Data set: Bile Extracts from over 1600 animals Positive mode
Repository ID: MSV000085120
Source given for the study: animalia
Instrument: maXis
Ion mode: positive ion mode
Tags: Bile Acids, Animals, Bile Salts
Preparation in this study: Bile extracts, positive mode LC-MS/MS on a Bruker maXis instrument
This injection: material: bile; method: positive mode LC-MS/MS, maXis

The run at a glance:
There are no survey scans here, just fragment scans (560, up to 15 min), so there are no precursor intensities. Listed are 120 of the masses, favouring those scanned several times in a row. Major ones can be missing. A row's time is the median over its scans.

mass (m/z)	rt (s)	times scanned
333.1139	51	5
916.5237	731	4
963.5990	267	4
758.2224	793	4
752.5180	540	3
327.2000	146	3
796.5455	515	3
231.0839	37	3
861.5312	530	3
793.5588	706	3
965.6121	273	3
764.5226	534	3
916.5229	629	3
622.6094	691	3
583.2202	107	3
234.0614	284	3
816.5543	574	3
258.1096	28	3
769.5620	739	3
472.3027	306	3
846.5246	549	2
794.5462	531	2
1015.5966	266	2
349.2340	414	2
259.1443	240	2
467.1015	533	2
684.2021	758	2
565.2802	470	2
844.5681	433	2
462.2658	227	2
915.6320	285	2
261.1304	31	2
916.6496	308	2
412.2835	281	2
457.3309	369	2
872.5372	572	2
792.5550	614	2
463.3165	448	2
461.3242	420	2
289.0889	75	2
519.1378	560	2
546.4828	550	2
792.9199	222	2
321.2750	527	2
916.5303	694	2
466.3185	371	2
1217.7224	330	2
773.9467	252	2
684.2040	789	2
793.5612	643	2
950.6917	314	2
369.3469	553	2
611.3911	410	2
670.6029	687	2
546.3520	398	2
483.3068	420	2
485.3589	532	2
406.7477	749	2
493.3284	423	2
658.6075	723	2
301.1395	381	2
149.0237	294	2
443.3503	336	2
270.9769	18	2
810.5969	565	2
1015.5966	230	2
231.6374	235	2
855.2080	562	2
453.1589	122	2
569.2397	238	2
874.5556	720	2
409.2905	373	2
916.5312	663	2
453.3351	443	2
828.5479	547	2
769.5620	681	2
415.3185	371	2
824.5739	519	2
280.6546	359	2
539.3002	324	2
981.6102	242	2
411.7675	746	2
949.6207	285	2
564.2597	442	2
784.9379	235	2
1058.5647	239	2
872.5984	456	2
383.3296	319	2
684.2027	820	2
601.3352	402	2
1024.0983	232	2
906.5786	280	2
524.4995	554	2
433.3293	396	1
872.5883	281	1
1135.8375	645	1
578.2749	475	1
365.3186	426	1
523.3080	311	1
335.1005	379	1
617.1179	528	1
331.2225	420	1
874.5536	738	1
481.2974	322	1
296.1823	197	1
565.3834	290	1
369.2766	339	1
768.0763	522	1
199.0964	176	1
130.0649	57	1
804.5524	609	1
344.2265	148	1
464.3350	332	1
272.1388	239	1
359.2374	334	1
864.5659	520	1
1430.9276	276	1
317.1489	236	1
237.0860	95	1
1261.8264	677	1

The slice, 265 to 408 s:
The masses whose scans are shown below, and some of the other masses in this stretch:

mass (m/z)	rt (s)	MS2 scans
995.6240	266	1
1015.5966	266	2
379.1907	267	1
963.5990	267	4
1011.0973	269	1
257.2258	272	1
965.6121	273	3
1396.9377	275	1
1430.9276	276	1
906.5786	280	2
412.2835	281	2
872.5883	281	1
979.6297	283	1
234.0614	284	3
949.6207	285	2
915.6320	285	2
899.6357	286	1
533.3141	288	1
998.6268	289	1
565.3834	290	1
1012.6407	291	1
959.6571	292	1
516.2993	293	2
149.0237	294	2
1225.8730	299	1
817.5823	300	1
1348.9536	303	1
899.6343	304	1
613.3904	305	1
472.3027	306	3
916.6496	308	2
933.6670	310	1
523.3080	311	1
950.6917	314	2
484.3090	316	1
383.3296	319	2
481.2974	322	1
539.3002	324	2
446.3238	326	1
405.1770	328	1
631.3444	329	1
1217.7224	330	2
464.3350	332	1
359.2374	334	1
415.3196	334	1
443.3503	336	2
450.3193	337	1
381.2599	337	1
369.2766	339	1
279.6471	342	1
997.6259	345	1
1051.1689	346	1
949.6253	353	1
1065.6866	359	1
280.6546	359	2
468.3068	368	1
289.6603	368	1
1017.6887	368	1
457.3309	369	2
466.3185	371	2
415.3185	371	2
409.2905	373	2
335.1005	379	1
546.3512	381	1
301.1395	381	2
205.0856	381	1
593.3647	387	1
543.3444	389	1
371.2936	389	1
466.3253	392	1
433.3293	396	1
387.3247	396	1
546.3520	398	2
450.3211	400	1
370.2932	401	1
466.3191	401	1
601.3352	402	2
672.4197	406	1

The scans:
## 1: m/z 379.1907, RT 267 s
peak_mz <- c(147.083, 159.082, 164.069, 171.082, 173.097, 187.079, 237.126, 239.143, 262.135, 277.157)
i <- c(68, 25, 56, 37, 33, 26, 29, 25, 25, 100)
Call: C21H28FO5+; most likely C21H27FO5 as [M+H]+. No structure assigned. Confidence 0.95. Likely class: Steroids and steroid derivatives.
Peak formulas, by exact mass:
  159.082 C8H12FO2+
  171.082 C9H12FO2+
  237.126 C14H18FO2+ (loss of C7H10O3)

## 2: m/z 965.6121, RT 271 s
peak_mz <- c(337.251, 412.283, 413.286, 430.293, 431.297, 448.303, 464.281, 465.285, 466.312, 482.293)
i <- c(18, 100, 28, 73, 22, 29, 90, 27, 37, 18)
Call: C54H93O10S2+; most likely C27H46O5S as [2M+H]+. No structure assigned. Confidence 0.79. Likely class: Steroids and steroid derivatives. This ion alone may not settle the call.
Peak formulas, by exact mass:
  337.251 C24H33O+

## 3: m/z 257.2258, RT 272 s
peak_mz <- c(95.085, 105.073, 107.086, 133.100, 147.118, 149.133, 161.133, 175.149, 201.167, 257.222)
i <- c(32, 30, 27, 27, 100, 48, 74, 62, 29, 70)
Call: Candidate ion formulas, none certain: C19H29+ 0.79. Assuming C19H29+: fragment formulas: 175.149 C13H19+, 161.133 C12H17+, 149.133 C11H17+, 147.118 C11H15+, 133.100 C10H13+, 107.086 C8H11+, 95.085 C7H11+.

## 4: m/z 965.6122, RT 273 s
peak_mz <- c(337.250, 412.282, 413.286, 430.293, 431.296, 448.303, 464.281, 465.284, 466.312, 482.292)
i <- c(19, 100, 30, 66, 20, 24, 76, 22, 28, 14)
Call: C54H93O10S2+; most likely C27H46O5S as [2M+H]+. No structure assigned. This ion alone may not settle the call. Confidence 0.76.
Peak formulas, by exact mass:
  337.250 C24H33O+

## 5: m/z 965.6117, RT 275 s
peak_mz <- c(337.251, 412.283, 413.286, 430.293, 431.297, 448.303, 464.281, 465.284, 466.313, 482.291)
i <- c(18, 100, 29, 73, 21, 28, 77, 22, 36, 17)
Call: C54H93O10S2+; most likely C27H46O5S as [2M+H]+. No structure assigned. This ion alone may not settle the call. Confidence 0.72.
Peak formulas, by exact mass:
  337.251 C24H33O+

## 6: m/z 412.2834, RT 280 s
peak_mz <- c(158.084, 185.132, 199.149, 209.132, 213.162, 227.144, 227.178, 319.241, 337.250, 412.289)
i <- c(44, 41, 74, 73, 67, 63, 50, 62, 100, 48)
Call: The ion is C26H38NO3+. Confidence 0.93. Likely class: Steroids and steroid derivatives.
Peak formulas, by exact mass:
  185.132 C14H17+
  199.149 C15H19+
  209.132 C16H17+
  227.144 C16H19O+ (loss of C10H19NO2)
  227.178 C17H23+ (loss of C9H15NO3)
  319.241 C24H31+ (loss of C2H7NO3)
  337.250 C24H33O+ (loss of C2H5NO2)

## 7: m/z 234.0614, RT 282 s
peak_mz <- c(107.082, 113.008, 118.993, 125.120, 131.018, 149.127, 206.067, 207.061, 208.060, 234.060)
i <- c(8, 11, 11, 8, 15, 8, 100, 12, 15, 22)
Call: Ion formula probably C9H8N5O3+. Confidence 0.52.
Peak formulas, by exact mass:
  206.067 C8H8N5O2+ (loss of CO)
  234.060 C9H8N5O3+ precursor

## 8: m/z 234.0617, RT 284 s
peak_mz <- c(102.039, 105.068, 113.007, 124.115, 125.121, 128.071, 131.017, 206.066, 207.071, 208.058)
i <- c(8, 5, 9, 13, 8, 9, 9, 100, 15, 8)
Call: Mass differences fit CO to 206.066. Low-mass fragments fit 128.071 C6H10NO2+. Candidate ion formulas, none certain: C9H16NO2S2+ 0.20.

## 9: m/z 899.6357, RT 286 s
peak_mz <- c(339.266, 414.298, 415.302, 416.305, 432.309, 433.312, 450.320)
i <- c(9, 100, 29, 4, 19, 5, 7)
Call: The ion is C52H87N2O10+. A better scan would help confirm this. Confidence 0.98.
Peak formulas, by exact mass:
  414.298 C26H40NO3+
  432.309 C26H42NO4+
  450.320 C26H44NO5+

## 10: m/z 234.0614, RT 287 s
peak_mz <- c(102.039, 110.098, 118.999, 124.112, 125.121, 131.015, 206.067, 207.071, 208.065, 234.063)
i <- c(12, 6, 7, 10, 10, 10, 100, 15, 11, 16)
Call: Mass differences fit CO to 206.067. Candidate ion formulas, none certain: C9H16NO2S2+ 0.42.

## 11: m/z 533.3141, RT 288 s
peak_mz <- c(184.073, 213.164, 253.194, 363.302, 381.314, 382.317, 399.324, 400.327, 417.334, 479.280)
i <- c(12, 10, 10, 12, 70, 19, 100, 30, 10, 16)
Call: The ion is C27H49O8S+. Much of the strong signal is not assigned to this ion.

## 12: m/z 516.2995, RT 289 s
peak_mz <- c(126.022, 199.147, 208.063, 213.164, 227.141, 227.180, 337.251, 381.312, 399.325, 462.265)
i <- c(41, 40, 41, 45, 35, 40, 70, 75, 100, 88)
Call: The ion is C26H46NO7S+. Confidence 0.98. Likely class: Steroids and steroid derivatives.
Peak formulas, by exact mass:
  126.022 C2H8NO3S+
  199.147 C15H19+
  208.063 C7H14NO4S+
  213.164 C16H21+
  227.141 C16H19O+
  227.180 C17H23+
  337.251 C24H33O+
  462.265 C26H40NO4S+ (loss of 3 H2O)

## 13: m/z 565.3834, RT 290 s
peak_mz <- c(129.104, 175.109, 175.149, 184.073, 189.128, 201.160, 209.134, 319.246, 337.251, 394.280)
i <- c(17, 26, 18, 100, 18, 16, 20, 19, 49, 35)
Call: Not annotated.

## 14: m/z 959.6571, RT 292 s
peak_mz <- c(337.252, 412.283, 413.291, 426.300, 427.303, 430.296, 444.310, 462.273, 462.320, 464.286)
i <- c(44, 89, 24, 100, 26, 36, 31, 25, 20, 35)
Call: Ion formula probably C54H91N2O12+. Confidence 0.54.
Peak formulas, by exact mass:
  337.252 C24H33O+
  412.283 C26H38NO3+
  426.300 C27H40NO3+
  430.296 C26H40NO4+
  444.310 C27H42NO4+
  462.320 C27H44NO5+
  464.286 C22H42NO9+

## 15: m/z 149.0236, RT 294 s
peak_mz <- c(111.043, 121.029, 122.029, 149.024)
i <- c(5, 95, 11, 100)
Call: The ion is C8H5O3+. Confidence 1.00.
Peak formulas, by exact mass:
  121.029 C7H5O2+ (loss of CO)
  149.024 C8H5O3+ precursor

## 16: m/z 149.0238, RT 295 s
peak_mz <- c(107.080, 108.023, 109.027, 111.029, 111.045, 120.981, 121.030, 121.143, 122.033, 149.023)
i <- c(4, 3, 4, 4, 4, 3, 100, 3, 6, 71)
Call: The ion is C8H5O3+. A better scan would help confirm this.

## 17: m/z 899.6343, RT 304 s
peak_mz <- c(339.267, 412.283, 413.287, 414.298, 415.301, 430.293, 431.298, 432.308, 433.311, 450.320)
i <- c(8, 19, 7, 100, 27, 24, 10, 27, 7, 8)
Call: The ion is C52H87N2O10+. Confidence 1.00. Likely class: Steroids and steroid derivatives.
Peak formulas, by exact mass:
  339.267 C24H35O+
  412.283 C26H38NO3+
  414.298 C26H40NO3+
  430.293 C26H40NO4+
  432.308 C26H42NO4+
  450.320 C26H44NO5+

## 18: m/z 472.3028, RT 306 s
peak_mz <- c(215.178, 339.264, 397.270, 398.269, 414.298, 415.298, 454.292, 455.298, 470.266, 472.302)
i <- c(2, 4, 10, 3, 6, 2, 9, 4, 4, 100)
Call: [M+Na]+ of C26H43NO5; best candidate, uncertain: glycodeoxycholic acid, CC(CCC(=O)NCC(=O)O)C1CCC2C3CCC4CC(O)CCC4(C)C3CC(O)C12C. Confidence 0.61. Likely class: Steroids and steroid derivatives.
Peak formulas, by exact mass:
  339.264 C22H36NaO+ (loss of C4H7NO4)
  397.270 C24H38NaO3+ (loss of C2H5NO2)
  454.292 C26H41NNaO4+ (loss of H2O)
  472.302 C26H43NNaO5+ precursor
Possible structures for C26H43NO5 [M+Na]+ (probability):
  glycodeoxycholic acid, CC(CCC(=O)NCC(=O)O)C1CCC2C3CCC4CC(O)CCC4(C)C3CC(O)C12C: 61%
  CC(CCC(=O)NCC(=O)O)C1CCC2C3C(O)CC4CCCCC4(C)C3CC(O)C12C (in silico): 3%
  something else: 36%

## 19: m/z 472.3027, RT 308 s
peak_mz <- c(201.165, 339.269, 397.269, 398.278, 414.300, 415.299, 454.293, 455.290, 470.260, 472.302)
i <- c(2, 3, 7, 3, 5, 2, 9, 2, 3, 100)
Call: [M+Na]+ of C26H43NO5; best candidate, uncertain: glycodeoxycholic acid, CC(CCC(=O)NCC(=O)O)C1CCC2C3CCC4CC(O)CCC4(C)C3CC(O)C12C. Confidence 0.59. Likely class: Steroids and steroid derivatives.
Peak formulas, by exact mass:
  339.269 C24H35O+
  397.269 C24H38NaO3+ (loss of C2H5NO2)
  454.293 C26H41NNaO4+ (loss of H2O)
  472.302 C26H43NNaO5+ precursor
Possible structures for C26H43NO5 [M+Na]+ (probability):
  glycodeoxycholic acid, CC(CCC(=O)NCC(=O)O)C1CCC2C3CCC4CC(O)CCC4(C)C3CC(O)C12C: 59%
  CC(CCC(=O)NCC(=O)O)C1CCC2C3C(O)CC4CCCCC4(C)C3CC(O)C12C (in silico): 3%
  something else: 38%

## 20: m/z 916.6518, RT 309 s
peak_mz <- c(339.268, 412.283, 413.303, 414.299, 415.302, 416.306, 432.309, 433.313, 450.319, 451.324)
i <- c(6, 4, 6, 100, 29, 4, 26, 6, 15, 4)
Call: Ion formula probably C52H90N3O10+. This ion alone may not settle the call. Confidence 0.78.
Peak formulas, by exact mass:
  339.268 C24H35O+

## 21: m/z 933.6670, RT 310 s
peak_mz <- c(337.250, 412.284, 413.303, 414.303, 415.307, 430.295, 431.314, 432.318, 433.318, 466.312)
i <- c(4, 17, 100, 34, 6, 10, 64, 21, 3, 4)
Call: The ion is C54H93O12+. Confidence 0.99. Likely class: Steroids and steroid derivatives.
Peak formulas, by exact mass:
  413.303 C27H41O3+
  431.314 C27H43O4+

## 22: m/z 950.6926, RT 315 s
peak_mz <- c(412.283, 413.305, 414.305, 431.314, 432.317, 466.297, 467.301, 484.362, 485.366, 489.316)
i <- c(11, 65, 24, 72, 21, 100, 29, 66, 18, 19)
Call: Ion formula probably C54H96NO12+. Confidence 0.89. Likely class: Steroids and steroid derivatives. This ion alone may not settle the call.
Peak formulas, by exact mass:
  412.283 C26H38NO3+
  413.305 C27H41O3+
  431.314 C27H43O4+
  484.362 C27H50NO6+

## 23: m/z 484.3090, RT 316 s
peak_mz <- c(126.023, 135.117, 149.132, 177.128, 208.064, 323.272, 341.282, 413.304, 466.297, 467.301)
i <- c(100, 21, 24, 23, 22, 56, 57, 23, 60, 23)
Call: [M+H]+, C26H45NO5S, CC(CCC(=O)NCCS(=O)(=O)O)C1CCC2C3CCC4CC(O)CCC4(C)C3CCC12C, Taurolithocholic acid [level 2] The isomer CC(CCC(=O)NCCS(=O)(=O)O)C1CCC2C3CCC4CCCCC4(C)C3CC(O)C12C fits about as well. Class: Lipids and lipid-like molecules > Steroids and steroid derivatives.
Peak formulas, by exact mass:
  126.023 C2H8NO3S+
  135.117 C10H15+
  149.132 C11H17+
  177.128 C12H17O+
  208.064 C7H14NO4S+
  323.272 C24H35+
  341.282 C24H37O+
  466.297 C26H44NO4S+ (loss of H2O)

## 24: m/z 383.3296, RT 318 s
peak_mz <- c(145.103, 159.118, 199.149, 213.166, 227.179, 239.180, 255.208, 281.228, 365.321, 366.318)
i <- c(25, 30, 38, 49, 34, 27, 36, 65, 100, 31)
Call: C27H43O+; most likely C27H46O3 as [M+H-2H2O]+. No structure assigned. Confidence 0.79. Likely class: Steroids and steroid derivatives.
Peak formulas, by exact mass:
  159.118 C12H15+
  199.149 C15H19+ (loss of C12H24O)
  227.179 C17H23+ (loss of C10H20O)
  239.180 C18H23+ (loss of C9H20O)
  281.228 C21H29+ (loss of C6H14O)
  365.321 C27H41+ (loss of H2O)
Possible structures for C27H46O3 [M+H-2H2O]+ (probability):
  CC(C)=CCCC(C)C1CCC2C3C(O)CC4CC(O)CCC4(C)C3CC(O)C12C: 11%
  something else: 89%

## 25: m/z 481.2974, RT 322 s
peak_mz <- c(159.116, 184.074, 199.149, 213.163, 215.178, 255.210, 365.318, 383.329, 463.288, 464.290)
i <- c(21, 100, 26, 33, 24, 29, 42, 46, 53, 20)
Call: Formula only (level 4): ion C27H45O5S+; adduct uncertain.
Peak formulas, by exact mass:
  159.116 C12H15+
  199.149 C15H19+
  213.163 C16H21+
  215.178 C16H23+
  255.210 C19H27+
  383.329 C27H43O+ (loss of H2O4S)
  463.288 C27H43O4S+ (loss of H2O)

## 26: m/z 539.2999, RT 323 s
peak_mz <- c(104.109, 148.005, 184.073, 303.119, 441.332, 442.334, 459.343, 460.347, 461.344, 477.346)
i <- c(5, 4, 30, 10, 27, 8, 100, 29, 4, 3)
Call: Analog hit: a known compound | CC(CCCC(C)(O)COS(=O)(=O)O)C1CCC2C3C(O)CC4CC(O)CCC4(C)C3CC(O)C12C | [M+Na]+ | delta -15.9949 | -O. Ion C27H48NaO7S+, neutral C27H48O7S. Treat the relationship as a lead only.
Peak formulas, by exact mass:
  441.332 C27H46NaO3+ (loss of H2O4S)
  459.343 C27H48NaO4+ (loss of SO3)

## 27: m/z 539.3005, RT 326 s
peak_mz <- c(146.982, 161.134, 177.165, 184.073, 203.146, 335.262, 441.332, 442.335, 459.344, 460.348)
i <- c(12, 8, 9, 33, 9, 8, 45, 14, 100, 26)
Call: Mass differences fit SO3 to 459.344. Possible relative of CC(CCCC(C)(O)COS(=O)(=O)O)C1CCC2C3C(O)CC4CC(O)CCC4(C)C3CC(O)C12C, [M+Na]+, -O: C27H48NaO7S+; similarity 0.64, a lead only.

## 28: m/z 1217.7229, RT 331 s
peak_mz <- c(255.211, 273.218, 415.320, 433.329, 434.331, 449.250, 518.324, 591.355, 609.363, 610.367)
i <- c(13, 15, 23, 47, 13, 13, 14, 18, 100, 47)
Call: Ion formula probably C66H105O20+. This ion alone may not settle the call. Much of the strong signal is not assigned to this ion.

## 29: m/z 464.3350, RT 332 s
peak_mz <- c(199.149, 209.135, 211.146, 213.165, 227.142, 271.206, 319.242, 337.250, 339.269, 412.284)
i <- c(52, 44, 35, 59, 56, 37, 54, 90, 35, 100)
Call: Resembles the [M+H-H2O]+ spectrum of glycocholic acid (CC(CCC(=O)NCC(=O)O)C1CCC2C3C(O)CC4CC(O)CCC4(C)C3CC(O)C12C, m/z 448.3057); the precursor differs by +CH4. Ion formula C27H46NO5+. The scaffold is a hypothesis.
Peak formulas, by exact mass:
  199.149 C15H19+
  211.146 C16H19+
  213.165 C16H21+
  227.142 C16H19O+
  319.242 C24H31+
  337.250 C24H33O+
  412.284 C26H38NO3+

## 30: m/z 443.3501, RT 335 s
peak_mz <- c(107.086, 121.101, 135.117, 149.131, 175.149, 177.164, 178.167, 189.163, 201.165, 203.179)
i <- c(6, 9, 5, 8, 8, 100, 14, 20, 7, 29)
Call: C29H47O3+; most likely C29H46O3 as [M+H]+. No structure assigned. Confidence 0.86. Likely class: Prenol lipids.
Peak formulas, by exact mass:
  107.086 C8H11+
  121.101 C9H13+
  135.117 C10H15+
  149.131 C11H17+
  175.149 C13H19+
  177.164 C13H21+
  189.163 C14H21+
  201.165 C15H21+
  203.179 C15H23+

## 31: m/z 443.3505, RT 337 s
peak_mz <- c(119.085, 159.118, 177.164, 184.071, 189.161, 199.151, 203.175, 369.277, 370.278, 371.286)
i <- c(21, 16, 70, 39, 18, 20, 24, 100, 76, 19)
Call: Low-mass fragments fit 159.118 C12H15+.

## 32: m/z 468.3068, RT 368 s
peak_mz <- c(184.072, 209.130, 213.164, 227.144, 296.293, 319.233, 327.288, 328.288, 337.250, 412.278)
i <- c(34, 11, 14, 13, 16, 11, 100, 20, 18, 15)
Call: The ion is C22H47NO7P+. Confidence 0.96. Likely class: Glycerophospholipids.
Peak formulas, by exact mass:
  209.130 C9H22O3P+
  213.164 C16H21+
  227.144 C16H19O+
  296.293 C19H38NO+ (loss of C3H9O6P)
  327.288 C20H39O3+ (loss of C2H8NO4P)
  337.250 C17H38O4P+ (loss of C5H9NO3)

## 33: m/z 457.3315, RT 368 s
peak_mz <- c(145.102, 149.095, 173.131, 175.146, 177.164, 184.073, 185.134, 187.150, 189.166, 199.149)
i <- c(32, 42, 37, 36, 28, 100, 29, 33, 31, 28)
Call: Low-mass fragments fit 145.102 C11H13+.

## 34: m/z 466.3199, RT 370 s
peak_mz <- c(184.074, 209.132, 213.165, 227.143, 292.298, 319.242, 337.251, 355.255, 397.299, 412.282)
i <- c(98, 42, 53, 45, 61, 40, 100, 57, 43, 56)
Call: No confident match or formula.

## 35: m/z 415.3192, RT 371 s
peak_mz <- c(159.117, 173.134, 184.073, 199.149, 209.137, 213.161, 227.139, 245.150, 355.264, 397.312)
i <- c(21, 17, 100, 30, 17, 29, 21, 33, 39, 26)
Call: Mass differences fit H2O to 397.312. Low-mass fragments fit 159.117 C12H15+.

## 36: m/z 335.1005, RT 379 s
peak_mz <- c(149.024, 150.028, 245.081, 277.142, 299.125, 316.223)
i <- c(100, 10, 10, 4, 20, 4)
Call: C16H21ClNaO4+; most likely C16H21ClO4 as [M+Na]+. No structure assigned. Confidence 0.92.
Peak formulas, by exact mass:
  149.024 C8H5O3+ (loss of C8H16ClNaO)
  277.142 C16H21O4+ (loss of ClNa)
  299.125 C16H20NaO4+ (loss of HCl)
Possible structures for C16H21ClO4 [M+Na]+ (probability):
  1-O-butyl 2-O-(1-chlorobutyl) benzene-1,2-dicarboxylate, CCCCOC(=O)c1ccccc1C(=O)OC(Cl)CCC: 7%
  1-O-butyl 2-O-(4-chlorobutyl) benzene-1,2-dicarboxylate, CCCCOC(=O)c1ccccc1C(=O)OCCCCCl: 6%
  something else: 87%

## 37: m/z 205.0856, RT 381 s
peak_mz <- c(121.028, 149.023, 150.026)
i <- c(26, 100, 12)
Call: The ion is C12H13O3+. Confidence 0.99.
Peak formulas, by exact mass:
  121.028 C7H5O2+ (loss of C5H8O)
  149.023 C8H5O3+ (loss of C4H8)
Possible structures for C12H14O4 [M+H-H2O]+ (probability):
  Monobutyl phthalate, CCCCOC(=O)c1ccccc1C(=O)O: 32%
  something else: 68%

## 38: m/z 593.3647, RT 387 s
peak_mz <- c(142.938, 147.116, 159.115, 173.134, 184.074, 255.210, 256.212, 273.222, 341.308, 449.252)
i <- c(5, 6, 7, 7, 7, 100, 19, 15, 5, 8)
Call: C33H53O9+; most likely C33H52O9 as [M+H]+. No structure assigned. Confidence 0.92.
Peak formulas, by exact mass:
  147.116 C11H15+
  159.115 C12H15+
  255.210 C19H27+
  273.222 C19H29O+
  449.252 C25H37O7+ (loss of C8H16O2)
Possible structures for C33H52O9 [M+H]+ (probability):
  CC1CCC2(OC1)OC1CC3C4CCC5CC(OC(=O)C(O)C(O)C(O)C(O)C=O)CCC5(C)C4CCC3(C)C1C2C: 20%
  CC1CCC2(OC1)OC1CC3C4CCC5CC(OC6OC(C(=O)O)C(O)C(O)C6O)CCC5(C)C4CCC3(C)C1C2C (in silico): 9%
  something else: 71%

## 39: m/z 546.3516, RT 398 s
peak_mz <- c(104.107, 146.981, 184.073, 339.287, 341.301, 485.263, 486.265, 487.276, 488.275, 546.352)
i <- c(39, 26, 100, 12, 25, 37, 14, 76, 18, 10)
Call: The ion is C26H54NNaO7P+. Confidence 1.00.
Peak formulas, by exact mass:
  104.107 C5H14NO+
  146.981 C2H5NaO4P+
  487.276 C23H45NaO7P+ (loss of C3H9N)
  488.275 C22H44NNaO7P+ (loss of C4H10)
  546.352 C26H54NNaO7P+ precursor

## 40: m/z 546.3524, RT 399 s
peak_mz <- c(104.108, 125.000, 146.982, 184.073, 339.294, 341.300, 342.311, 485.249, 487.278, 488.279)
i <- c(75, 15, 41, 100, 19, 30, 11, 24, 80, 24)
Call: Tentative: LPC 18:0 (C26H54NO7P, [M+Na]+).
Peak formulas, by exact mass:
  104.108 C5H14NO+
  146.982 C2H5NaO4P+
  487.278 C23H45NaO7P+ (loss of C3H9N)

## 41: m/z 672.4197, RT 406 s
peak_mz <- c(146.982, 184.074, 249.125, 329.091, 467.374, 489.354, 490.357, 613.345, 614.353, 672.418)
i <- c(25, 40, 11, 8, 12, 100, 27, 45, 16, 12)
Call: Lipid PC 25:1;O (C33H64NO9P, [M+Na]+); chains and positions are not fixed. Confidence 0.95.
Peak formulas, by exact mass:
  146.982 C2H5NaO4P+
  613.345 C30H55NaO9P+ (loss of C3H9N)
  672.418 C33H64NNaO9P+ precursor

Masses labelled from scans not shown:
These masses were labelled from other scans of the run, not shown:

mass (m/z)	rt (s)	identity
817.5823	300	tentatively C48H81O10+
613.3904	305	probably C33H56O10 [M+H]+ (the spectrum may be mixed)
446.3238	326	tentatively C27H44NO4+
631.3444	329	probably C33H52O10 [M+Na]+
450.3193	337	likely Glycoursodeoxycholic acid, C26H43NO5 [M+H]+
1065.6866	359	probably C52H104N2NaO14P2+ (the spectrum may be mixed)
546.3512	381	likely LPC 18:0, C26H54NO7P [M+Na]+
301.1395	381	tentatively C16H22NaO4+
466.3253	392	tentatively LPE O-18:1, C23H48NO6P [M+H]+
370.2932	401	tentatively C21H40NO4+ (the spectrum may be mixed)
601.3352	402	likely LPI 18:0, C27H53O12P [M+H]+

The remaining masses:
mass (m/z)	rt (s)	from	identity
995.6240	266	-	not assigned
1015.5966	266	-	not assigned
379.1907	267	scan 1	probably C21H27FO5 [M+H]+
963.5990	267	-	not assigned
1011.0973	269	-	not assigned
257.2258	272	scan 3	not assigned
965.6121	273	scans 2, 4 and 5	probably C27H46O5S [2M+H]+
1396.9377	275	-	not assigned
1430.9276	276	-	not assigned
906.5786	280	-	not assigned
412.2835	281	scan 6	C26H38NO3+
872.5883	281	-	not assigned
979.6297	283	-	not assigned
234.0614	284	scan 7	tentatively C9H8N5O3+
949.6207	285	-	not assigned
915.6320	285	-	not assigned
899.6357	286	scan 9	probably C52H87N2O10+
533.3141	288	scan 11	probably C27H49O8S+ (the spectrum may be mixed)
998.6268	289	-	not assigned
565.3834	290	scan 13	not assigned
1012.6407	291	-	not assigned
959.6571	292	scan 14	tentatively C54H91N2O12+
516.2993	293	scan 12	C26H46NO7S+
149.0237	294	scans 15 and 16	C8H5O3+
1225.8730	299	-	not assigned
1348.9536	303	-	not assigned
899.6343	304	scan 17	C52H87N2O10+
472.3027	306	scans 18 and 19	tentatively glycodeoxycholic acid, C26H43NO5 [M+Na]+
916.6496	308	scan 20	tentatively C52H90N3O10+
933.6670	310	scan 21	C54H93O12+
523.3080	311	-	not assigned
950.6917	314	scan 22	tentatively C54H96NO12+
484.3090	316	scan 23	putatively Taurolithocholic acid or an isomer, C26H45NO5S [M+H]+
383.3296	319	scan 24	probably C27H46O3 [M+H-2H2O]+
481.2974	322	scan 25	C27H45O5S+
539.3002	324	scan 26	probably C27H48O7S [M+Na]+
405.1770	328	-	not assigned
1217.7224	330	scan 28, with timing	probably [2M+H]+ of the molecule that gives 631.3444 (C33H52O10)
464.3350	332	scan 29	C27H46NO5+
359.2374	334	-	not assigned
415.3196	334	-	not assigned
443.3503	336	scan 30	probably C29H46O3 [M+H]+
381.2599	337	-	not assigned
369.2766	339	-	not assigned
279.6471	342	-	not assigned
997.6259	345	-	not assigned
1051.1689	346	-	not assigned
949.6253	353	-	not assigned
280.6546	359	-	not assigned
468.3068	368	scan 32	C22H47NO7P+
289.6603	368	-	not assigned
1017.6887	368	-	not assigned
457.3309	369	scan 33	not assigned
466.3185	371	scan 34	not assigned
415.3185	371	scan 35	not assigned
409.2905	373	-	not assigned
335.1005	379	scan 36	probably C16H21ClO4 [M+Na]+
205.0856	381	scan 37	C12H13O3+
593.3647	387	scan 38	probably C33H52O9 [M+H]+
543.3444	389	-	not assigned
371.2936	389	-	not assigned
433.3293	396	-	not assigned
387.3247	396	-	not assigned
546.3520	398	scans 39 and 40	tentatively LPC 18:0 or an isomer, C26H54NO7P [M+Na]+
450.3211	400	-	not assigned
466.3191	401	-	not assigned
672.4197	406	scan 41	PC 25:1;O, C33H64NO9P [M+Na]+

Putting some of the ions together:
- At 329 s, 2 masses probably come from one molecule, C33H52O10: 631.3444 [M+Na]+ and 1217.7224 [2M+H]+.